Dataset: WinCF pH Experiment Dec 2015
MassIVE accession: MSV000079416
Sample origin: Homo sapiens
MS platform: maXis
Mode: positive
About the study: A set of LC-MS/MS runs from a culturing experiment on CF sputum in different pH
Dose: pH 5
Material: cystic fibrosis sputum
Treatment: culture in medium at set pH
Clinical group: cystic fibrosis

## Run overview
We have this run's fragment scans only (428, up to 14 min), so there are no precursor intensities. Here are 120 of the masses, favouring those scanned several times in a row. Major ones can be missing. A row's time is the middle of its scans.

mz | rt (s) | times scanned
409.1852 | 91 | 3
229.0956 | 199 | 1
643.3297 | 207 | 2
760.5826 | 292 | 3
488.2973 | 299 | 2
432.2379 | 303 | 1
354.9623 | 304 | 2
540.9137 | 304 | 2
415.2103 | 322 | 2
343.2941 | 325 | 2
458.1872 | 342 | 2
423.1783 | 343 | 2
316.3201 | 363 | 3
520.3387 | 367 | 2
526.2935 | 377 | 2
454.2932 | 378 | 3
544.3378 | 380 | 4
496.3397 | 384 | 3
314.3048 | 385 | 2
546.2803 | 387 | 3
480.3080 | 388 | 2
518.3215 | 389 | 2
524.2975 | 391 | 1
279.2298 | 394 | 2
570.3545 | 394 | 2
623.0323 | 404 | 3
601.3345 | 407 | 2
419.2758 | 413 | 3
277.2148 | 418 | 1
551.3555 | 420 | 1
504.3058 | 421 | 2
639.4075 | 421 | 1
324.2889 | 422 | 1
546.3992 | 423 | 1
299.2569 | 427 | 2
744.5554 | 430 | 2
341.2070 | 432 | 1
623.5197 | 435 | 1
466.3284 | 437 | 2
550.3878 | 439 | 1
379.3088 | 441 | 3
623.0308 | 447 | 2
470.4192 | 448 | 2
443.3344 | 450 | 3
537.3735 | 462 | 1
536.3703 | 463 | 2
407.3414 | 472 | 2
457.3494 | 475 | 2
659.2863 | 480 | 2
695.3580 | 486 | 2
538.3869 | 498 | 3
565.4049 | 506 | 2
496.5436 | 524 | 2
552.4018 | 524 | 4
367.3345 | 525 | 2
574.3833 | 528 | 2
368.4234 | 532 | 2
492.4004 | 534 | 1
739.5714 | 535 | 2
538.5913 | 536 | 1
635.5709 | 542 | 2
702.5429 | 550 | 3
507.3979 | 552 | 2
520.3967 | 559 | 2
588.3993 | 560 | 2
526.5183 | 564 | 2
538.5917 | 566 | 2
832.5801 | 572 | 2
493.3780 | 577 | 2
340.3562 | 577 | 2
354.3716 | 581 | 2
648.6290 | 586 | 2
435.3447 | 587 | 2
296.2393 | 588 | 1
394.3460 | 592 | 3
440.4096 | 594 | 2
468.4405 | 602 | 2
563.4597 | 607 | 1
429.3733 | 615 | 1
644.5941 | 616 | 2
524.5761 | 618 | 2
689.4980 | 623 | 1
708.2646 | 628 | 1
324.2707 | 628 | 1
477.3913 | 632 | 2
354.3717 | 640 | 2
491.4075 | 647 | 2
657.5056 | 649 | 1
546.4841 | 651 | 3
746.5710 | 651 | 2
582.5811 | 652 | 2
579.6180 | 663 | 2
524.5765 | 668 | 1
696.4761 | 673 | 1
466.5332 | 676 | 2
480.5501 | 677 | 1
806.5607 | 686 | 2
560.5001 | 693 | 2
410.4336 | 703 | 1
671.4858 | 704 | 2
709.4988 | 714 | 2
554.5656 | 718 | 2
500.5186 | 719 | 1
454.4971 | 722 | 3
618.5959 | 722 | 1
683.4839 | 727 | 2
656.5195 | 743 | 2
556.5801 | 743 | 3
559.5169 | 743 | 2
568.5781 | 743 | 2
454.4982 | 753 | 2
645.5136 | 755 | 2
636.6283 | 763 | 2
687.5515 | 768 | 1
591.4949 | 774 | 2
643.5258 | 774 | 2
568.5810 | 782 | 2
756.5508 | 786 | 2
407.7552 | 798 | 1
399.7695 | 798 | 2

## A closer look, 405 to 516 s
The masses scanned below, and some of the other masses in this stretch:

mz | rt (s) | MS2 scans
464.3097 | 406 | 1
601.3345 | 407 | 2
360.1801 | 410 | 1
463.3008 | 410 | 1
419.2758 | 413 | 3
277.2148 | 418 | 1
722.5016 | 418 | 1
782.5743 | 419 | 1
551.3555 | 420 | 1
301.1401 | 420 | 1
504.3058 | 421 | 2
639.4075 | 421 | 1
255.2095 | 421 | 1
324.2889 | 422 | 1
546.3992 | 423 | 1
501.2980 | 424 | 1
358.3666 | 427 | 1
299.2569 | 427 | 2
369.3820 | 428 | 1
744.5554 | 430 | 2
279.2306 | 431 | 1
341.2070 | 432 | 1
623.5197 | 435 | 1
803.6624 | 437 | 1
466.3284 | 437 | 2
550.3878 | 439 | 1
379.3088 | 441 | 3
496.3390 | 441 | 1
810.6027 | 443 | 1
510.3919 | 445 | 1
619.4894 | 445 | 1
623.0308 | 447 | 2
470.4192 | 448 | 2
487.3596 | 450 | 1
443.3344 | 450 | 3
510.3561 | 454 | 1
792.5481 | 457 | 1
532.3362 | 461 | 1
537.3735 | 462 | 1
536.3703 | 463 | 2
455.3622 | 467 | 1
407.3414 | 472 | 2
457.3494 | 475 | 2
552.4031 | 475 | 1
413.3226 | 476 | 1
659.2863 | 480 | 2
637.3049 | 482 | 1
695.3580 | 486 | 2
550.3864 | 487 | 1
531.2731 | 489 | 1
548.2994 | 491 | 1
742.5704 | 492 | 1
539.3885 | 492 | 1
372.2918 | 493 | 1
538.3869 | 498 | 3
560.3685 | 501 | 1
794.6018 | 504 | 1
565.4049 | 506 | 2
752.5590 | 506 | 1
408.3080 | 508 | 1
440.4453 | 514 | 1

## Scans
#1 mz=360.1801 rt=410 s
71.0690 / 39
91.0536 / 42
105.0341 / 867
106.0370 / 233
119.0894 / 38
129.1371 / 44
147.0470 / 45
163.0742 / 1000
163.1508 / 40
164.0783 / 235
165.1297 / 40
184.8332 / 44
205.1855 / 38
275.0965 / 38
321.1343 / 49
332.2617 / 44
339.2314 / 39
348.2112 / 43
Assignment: Best ion formula, uncertain: C20H26NO5+. This scan alone may not settle the call. (p = 0.81).
Assigned peaks:
- m/z 163.0742 C10H11O2+
- m/z 105.0341 C7H5O+
- m/z 91.0536 C7H7+

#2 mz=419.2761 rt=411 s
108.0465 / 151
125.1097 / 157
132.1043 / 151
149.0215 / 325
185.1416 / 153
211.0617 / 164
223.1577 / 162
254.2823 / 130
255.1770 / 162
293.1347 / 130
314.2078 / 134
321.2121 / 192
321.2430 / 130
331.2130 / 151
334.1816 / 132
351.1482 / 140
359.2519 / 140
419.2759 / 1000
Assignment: Best ion formula, uncertain: C25H39O5+. This scan alone may not settle the call. Some main peaks are unassigned, so the spectrum may be mixed.

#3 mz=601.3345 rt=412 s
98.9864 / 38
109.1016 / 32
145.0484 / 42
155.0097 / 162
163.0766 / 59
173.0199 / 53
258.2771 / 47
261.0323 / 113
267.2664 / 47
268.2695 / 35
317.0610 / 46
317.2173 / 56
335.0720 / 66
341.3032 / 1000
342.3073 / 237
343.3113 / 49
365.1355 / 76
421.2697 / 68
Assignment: Probably LPI 18:0, C27H53O12P, as [M+H]+. (p = 0.74).
Assigned peaks:
- m/z 421.2697 C21H42O6P+
- m/z 341.3032 C21H41O3+
- m/z 335.0720 C9H20O11P+
- m/z 317.0610 C9H18O10P+
- m/z 267.2664 C18H35O+
- m/z 173.0199 C3H10O6P+
- m/z 155.0097 C3H8O5P+
- m/z 145.0484 C6H9O4+

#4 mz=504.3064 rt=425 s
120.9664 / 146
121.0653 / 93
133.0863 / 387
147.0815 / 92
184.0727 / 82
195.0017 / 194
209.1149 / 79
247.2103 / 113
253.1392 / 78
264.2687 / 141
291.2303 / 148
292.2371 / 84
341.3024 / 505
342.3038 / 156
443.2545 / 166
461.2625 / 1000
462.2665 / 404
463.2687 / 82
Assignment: A weak lead: LPE 18:0, C23H48NO7P, [M+Na]+. This scan alone may not settle the call. (p = 0.59).
Assigned peaks:
- m/z 461.2625 C21H43NaO7P+ (loss of C2H5N)
- m/z 443.2545 C21H41NaO6P+ (loss of C2H7NO)
- m/z 341.3024 C21H41O3+
- m/z 264.2687 C18H34N+
- m/z 253.1392 C12H22NaO4+
- m/z 209.1149 C10H18NaO3+
- m/z 195.0017 C3H9NaO6P+
- m/z 133.0863 C6H13O3+
- m/z 121.0653 C8H9O+

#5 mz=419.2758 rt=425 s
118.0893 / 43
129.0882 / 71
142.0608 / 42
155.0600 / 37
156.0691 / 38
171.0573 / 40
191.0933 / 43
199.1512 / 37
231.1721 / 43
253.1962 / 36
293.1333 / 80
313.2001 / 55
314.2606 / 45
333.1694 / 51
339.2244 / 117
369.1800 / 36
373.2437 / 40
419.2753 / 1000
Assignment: Best ion formula, uncertain: C25H39O5+. This scan alone may not settle the call.

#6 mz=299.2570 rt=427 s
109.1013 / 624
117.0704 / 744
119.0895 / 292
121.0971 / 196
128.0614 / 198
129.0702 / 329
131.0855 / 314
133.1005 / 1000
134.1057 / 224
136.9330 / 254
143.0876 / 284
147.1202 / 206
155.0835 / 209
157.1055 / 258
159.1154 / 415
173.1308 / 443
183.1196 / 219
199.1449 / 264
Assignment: Best ion formula, uncertain: C18H35O3+. Some main peaks are unassigned, so the spectrum may be mixed.

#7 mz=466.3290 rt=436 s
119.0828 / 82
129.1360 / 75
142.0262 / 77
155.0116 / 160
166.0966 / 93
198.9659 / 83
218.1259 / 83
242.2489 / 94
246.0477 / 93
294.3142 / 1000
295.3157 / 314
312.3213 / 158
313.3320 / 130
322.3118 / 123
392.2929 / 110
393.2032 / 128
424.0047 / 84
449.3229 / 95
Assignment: Best ion formula, uncertain: C23H49NO6P+. (p = 0.59). Likely class: Glycerophospholipids.
Assigned peaks:
- m/z 392.2929 C20H43NO4P+ (loss of C3H6O2)
- m/z 294.3142 C20H40N+
- m/z 142.0262 C2H9NO4P+

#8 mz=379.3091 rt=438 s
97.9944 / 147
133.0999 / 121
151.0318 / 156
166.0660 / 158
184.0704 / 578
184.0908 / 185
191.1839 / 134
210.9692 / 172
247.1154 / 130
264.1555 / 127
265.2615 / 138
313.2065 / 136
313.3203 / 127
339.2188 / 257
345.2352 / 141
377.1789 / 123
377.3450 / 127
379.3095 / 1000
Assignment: Unassigned.

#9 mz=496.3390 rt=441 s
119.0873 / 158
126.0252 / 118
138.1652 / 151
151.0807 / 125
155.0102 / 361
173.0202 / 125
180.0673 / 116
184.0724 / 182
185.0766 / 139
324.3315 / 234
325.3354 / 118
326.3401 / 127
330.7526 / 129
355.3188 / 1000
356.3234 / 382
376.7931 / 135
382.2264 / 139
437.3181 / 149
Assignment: Best ion formula, uncertain: C24H51NO7P+.

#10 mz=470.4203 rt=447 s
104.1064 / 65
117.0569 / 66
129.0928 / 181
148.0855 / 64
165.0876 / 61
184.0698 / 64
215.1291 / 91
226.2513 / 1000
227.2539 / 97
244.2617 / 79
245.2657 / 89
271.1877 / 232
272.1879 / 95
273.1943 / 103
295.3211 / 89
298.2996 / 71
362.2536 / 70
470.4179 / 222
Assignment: Best ion formula, uncertain: C28H56NO4+. This scan alone may not settle the call. (p = 0.81).
Assigned peaks:
- m/z 470.4179 C28H56NO4+ (precursor)
- m/z 271.1877 C15H27O4+
- m/z 244.2617 C15H34NO+
- m/z 226.2513 C15H32N+
- m/z 104.1064 C5H14NO+

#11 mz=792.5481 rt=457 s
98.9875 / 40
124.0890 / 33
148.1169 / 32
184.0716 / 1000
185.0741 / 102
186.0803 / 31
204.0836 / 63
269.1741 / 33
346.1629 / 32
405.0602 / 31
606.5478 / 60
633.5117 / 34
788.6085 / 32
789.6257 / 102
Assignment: Best ion formula, uncertain: C45H79NO8P+. (p = 0.82).
Assigned peaks:
- m/z 184.0716 C5H15NO4P+

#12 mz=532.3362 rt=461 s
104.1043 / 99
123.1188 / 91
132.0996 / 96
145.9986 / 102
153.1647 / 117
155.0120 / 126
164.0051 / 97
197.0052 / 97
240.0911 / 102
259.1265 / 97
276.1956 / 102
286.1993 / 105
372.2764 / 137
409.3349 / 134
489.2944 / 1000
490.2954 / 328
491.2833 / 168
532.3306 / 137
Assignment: A weak lead: LPE 20:0, C25H52NO7P, [M+Na]+. This scan alone may not settle the call. (p = 0.63).
Assigned peaks:
- m/z 532.3306 C25H52NNaO7P+ (precursor)
- m/z 489.2944 C23H47NaO7P+ (loss of C2H5N)
- m/z 276.1956 C17H26NO2+
- m/z 145.9986 C4H5NO3P+

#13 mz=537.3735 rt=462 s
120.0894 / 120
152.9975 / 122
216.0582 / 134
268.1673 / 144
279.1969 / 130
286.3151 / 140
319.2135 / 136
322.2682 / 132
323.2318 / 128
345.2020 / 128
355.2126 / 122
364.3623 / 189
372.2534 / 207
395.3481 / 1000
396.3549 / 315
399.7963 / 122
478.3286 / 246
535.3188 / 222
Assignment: Neutral losses: C2H8NO4P to 396.3549.

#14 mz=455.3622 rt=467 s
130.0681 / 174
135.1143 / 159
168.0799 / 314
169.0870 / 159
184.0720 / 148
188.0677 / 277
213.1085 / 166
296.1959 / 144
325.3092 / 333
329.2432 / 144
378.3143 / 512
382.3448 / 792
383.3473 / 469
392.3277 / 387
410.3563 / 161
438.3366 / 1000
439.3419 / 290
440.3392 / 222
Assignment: Neutral losses: NH3 to 438.3366. Ranked ion formulas (unconfirmed): C29H47N2O2+ 0.61. Top candidate: [M+H]+ of C29H46N2O2. Under C29H47N2O2+: peaks explained: 438.3366 C29H44NO2+, 392.3277 C28H42N+, 382.3448 C27H44N+, 378.3143 C27H40N+, 325.3092 C21H41O2+, 168.0799 C12H10N+.

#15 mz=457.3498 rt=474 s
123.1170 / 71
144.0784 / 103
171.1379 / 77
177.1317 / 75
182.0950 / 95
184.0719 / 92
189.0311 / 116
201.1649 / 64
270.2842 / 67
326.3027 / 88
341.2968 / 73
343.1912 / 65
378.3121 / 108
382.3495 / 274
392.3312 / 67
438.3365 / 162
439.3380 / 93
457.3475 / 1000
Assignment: Neutral losses: H2O to 439.3380. Low-mass fragments fit 171.1379 C10H19O2+, 123.1170 C9H15+.

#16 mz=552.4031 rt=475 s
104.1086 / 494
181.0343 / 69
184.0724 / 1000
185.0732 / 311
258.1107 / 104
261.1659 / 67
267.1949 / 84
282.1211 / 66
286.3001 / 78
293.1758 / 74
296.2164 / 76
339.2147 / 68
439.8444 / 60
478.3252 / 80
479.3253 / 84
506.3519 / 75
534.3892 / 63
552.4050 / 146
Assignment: A weak lead: LPC 20:0, C28H58NO7P, [M+H]+. This scan alone may not settle the call. (p = 0.57).
Assigned peaks:
- m/z 552.4050 C28H59NO7P+ (precursor)
- m/z 534.3892 C28H57NO6P+ (loss of H2O)
- m/z 478.3252 C24H49NO6P+ (loss of C4H10O)
- m/z 267.1949 C16H27O3+
- m/z 184.0724 C5H15NO4P+

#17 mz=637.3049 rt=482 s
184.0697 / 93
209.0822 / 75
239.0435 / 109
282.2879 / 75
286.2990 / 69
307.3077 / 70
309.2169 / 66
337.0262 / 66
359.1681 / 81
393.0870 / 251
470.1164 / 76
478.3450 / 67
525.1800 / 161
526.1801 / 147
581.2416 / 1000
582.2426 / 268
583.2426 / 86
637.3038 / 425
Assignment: Neutral losses: C4H8 to 581.2416.

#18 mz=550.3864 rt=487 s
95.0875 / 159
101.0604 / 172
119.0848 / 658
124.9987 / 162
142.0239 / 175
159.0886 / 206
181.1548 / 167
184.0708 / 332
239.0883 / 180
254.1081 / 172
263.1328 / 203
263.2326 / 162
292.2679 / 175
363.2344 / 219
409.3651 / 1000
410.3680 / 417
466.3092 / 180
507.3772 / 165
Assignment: Low-mass fragments fit 119.0848 C9H11+, 101.0604 C5H9O2+.

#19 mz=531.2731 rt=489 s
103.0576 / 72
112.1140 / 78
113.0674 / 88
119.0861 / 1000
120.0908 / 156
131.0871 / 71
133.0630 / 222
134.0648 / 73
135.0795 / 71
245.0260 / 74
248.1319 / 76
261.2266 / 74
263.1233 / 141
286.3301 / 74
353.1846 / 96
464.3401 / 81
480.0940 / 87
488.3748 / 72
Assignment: Low-mass fragments fit 119.0861 C9H11+.

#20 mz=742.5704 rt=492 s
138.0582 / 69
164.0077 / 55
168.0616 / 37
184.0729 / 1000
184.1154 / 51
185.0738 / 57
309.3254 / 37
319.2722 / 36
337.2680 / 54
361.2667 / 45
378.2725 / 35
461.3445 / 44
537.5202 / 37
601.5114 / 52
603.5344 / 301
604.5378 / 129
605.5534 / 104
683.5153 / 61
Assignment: Likely formula C42H80NO7P ([M+H]+, ion C42H81NO7P+). (p = 0.82). Likely class: Glycerophospholipids.
Assigned peaks:
- m/z 603.5344 C39H71O4+
- m/z 184.0729 C5H15NO4P+

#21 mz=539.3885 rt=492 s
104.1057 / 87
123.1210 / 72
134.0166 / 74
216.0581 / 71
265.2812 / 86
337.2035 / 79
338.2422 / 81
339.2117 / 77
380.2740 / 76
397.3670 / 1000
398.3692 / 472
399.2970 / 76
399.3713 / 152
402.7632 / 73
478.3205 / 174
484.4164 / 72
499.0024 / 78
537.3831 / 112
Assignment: Best ion formula, uncertain: C27H57NO7P+. The selected precursor is its M+1 isotope peak. (p = 0.66)

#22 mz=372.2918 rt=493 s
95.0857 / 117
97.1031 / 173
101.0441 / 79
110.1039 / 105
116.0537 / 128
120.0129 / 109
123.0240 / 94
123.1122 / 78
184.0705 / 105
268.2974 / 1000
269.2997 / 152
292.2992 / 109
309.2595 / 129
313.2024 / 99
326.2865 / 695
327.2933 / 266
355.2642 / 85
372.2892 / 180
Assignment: Best ion formula, uncertain: C21H42NO2S+. This scan alone may not settle the call. (p = 0.73).
Assigned peaks:
- m/z 372.2892 C21H42NO2S+ (precursor)
- m/z 355.2642 C21H39O2S+ (loss of NH3)
- m/z 326.2865 C20H40NS+ (loss of CH2O2)
- m/z 309.2595 C20H37S+ (loss of CH5NO2)
- m/z 292.2992 C20H38N+ (loss of CH4O2S)
- m/z 268.2974 C18H38N+
- m/z 95.0857 C7H11+
Ranked candidates for C21H41NO2S [M+H]+:
- 2-(octadec-9-enylamino)-3-sulfanylpropanoic acid, CCCCCCCCC=CCCCCCCCCNC(CS)C(=O)O (0.27)
- none of these (0.73)

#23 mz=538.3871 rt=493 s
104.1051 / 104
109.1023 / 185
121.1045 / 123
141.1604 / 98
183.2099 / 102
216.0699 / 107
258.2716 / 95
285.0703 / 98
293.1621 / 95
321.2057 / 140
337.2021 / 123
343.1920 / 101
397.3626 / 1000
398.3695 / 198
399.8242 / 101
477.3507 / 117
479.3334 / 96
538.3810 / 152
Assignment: Best ion formula, uncertain: C27H57NO7P+. This scan alone may not settle the call.

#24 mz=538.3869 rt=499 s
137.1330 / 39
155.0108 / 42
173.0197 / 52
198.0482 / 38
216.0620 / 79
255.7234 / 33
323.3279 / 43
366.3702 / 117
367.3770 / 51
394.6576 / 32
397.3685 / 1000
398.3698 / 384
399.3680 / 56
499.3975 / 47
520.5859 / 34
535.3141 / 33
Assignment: A weak lead: LPE 22:0, C27H56NO7P, [M+H]+. (p = 0.64).
Assigned peaks:
- m/z 397.3685 C25H49O3+
- m/z 366.3702 C24H48NO+
- m/z 323.3279 C22H43O+
- m/z 216.0620 C5H15NO6P+
- m/z 173.0197 C3H10O6P+
- m/z 155.0108 C3H8O5P+

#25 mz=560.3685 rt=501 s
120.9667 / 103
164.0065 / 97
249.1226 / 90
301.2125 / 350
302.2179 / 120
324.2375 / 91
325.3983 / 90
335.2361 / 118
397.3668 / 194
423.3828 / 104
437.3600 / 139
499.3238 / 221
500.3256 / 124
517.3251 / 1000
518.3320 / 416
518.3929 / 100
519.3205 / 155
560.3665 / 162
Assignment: Elutes with scan 24, and the two masses fit one molecule, C27H56NO7P, as [M+H]+ there and [M+Na]+ here. A weak lead: LPE 22:0, C27H56NO7P, [M+Na]+. Another ion of the same compound would help confirm this. (p = 0.54).
Assigned peaks:
- m/z 560.3665 C27H56NNaO7P+ (precursor)
- m/z 517.3251 C25H51NaO7P+ (loss of C2H5N)
- m/z 437.3600 C25H50NaO4+
- m/z 397.3668 C25H49O3+

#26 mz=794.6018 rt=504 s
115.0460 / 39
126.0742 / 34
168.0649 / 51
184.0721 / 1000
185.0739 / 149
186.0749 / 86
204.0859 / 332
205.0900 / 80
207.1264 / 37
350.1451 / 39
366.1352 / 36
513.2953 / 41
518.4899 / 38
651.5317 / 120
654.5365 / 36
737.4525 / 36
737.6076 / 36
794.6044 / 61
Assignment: Lipid: PC O-38:5 (C46H84NO7P, [M+H]+).
Assigned peaks:
- m/z 794.6044 C46H85NO7P+ (precursor)
- m/z 513.2953 C27H46O7P+
- m/z 184.0721 C5H15NO4P+
- m/z 168.0649 C8H10NO3+

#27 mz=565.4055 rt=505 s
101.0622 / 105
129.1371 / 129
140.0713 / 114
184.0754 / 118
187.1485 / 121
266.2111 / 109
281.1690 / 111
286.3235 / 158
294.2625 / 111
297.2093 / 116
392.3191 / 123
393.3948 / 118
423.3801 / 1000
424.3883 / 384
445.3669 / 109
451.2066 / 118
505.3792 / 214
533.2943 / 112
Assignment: Neutral losses: C2H8NO4P to 424.3883. Low-mass fragments fit 129.1371 C7H17N2+.

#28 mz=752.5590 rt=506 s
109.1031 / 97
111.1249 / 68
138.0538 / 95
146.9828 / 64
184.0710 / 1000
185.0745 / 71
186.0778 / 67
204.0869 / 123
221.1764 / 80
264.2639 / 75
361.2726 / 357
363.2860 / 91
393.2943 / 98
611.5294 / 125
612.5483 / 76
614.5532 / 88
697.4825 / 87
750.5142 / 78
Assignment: Best ion formula, uncertain: C43H79NO7P+. This scan alone may not settle the call. (p = 0.80).
Assigned peaks:
- m/z 612.5483 C37H75NO3P+
- m/z 363.2860 C23H39O3+
- m/z 361.2726 C23H37O3+
- m/z 146.9828 C4H4O4P+
- m/z 138.0538 C7H8NO2+

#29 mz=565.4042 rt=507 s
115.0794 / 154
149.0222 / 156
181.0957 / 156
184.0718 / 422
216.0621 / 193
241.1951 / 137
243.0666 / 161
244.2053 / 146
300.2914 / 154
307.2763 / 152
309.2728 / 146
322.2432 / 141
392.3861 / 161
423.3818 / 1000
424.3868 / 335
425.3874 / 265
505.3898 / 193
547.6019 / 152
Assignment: No confident match or formula.

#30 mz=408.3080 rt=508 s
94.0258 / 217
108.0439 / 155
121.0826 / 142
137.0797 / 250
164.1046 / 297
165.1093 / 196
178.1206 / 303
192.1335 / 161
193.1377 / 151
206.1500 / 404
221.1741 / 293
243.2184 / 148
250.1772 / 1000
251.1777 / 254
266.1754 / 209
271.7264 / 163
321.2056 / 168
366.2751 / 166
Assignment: Best ion formula, uncertain: C24H42NO4+. (p = 0.86).
Assigned peaks:
- m/z 366.2751 C22H38O4+•
- m/z 321.2056 C19H29O4+ (loss of C5H13N)
- m/z 266.1754 C15H24NO3+
- m/z 221.1741 C11H25O4+
- m/z 137.0797 C5H13O4+
- m/z 108.0439 C6H6NO+

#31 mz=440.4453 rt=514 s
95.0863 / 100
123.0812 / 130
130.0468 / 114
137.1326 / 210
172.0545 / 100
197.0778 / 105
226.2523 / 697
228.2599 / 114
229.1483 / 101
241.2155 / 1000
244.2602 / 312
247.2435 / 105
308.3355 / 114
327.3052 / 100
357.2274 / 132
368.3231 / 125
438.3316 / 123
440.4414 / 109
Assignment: Low-mass fragments fit 137.1326 C10H17+, 95.0863 C7H11+.

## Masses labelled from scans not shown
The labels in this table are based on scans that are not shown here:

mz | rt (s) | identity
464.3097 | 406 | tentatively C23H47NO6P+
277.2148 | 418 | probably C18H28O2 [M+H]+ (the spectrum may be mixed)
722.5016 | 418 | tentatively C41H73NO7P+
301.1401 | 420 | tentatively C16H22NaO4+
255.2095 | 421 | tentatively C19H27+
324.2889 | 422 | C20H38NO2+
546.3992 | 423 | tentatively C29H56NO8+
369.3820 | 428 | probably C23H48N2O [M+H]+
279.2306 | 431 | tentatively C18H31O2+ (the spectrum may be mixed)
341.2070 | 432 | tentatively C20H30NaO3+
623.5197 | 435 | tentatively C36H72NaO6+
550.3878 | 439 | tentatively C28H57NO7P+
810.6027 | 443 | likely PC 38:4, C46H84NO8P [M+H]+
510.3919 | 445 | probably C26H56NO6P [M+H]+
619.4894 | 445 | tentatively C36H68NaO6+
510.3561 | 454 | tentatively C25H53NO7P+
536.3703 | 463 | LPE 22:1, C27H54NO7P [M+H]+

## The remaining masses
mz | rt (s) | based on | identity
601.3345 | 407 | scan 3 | likely LPI 18:0, C27H53O12P [M+H]+
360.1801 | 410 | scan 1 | tentatively C20H26NO5+
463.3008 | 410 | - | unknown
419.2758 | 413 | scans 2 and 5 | tentatively C25H39O5+ (the spectrum may be mixed)
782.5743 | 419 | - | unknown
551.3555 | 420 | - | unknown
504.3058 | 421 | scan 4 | tentatively LPE 18:0, C23H48NO7P [M+Na]+
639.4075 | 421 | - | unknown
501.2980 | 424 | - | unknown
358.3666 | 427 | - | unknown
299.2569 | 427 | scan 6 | tentatively C18H35O3+ (the spectrum may be mixed)
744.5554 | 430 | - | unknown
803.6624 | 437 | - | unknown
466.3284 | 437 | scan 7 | tentatively C23H49NO6P+
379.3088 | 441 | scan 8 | unknown
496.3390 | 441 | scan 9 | tentatively C24H51NO7P+
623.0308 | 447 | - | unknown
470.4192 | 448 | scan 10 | tentatively C28H56NO4+
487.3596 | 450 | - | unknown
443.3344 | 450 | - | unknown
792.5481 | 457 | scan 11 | tentatively C45H79NO8P+
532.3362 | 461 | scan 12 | tentatively LPE 20:0, C25H52NO7P [M+Na]+
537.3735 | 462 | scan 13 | unknown
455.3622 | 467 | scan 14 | unknown
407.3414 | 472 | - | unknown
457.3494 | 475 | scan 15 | unknown
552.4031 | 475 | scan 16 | tentatively LPC 20:0, C28H58NO7P [M+H]+
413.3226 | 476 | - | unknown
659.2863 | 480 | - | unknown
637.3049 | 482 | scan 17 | unknown
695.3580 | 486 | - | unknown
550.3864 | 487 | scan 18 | unknown
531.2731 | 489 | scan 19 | unknown
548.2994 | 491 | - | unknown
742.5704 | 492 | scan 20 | probably C42H80NO7P [M+H]+
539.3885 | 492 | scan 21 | perhaps an isotope peak of C27H57NO7P+
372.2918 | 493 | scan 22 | tentatively C21H42NO2S+
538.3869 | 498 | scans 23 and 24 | tentatively LPE 22:0, C27H56NO7P [M+H]+
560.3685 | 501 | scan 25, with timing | probably [M+Na]+ of the molecule that gives 538.3869 (tentatively LPE 22:0)
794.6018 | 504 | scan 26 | PC O-38:5, C46H84NO7P [M+H]+
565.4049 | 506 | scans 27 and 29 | unknown
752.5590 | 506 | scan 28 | tentatively C43H79NO7P+
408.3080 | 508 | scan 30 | tentatively C24H42NO4+
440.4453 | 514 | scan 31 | unknown

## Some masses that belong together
- At 498 s, 2 masses probably come from one molecule, tentatively LPE 22:0 (C27H56NO7P): 538.3869 [M+H]+ and 560.3685 [M+Na]+.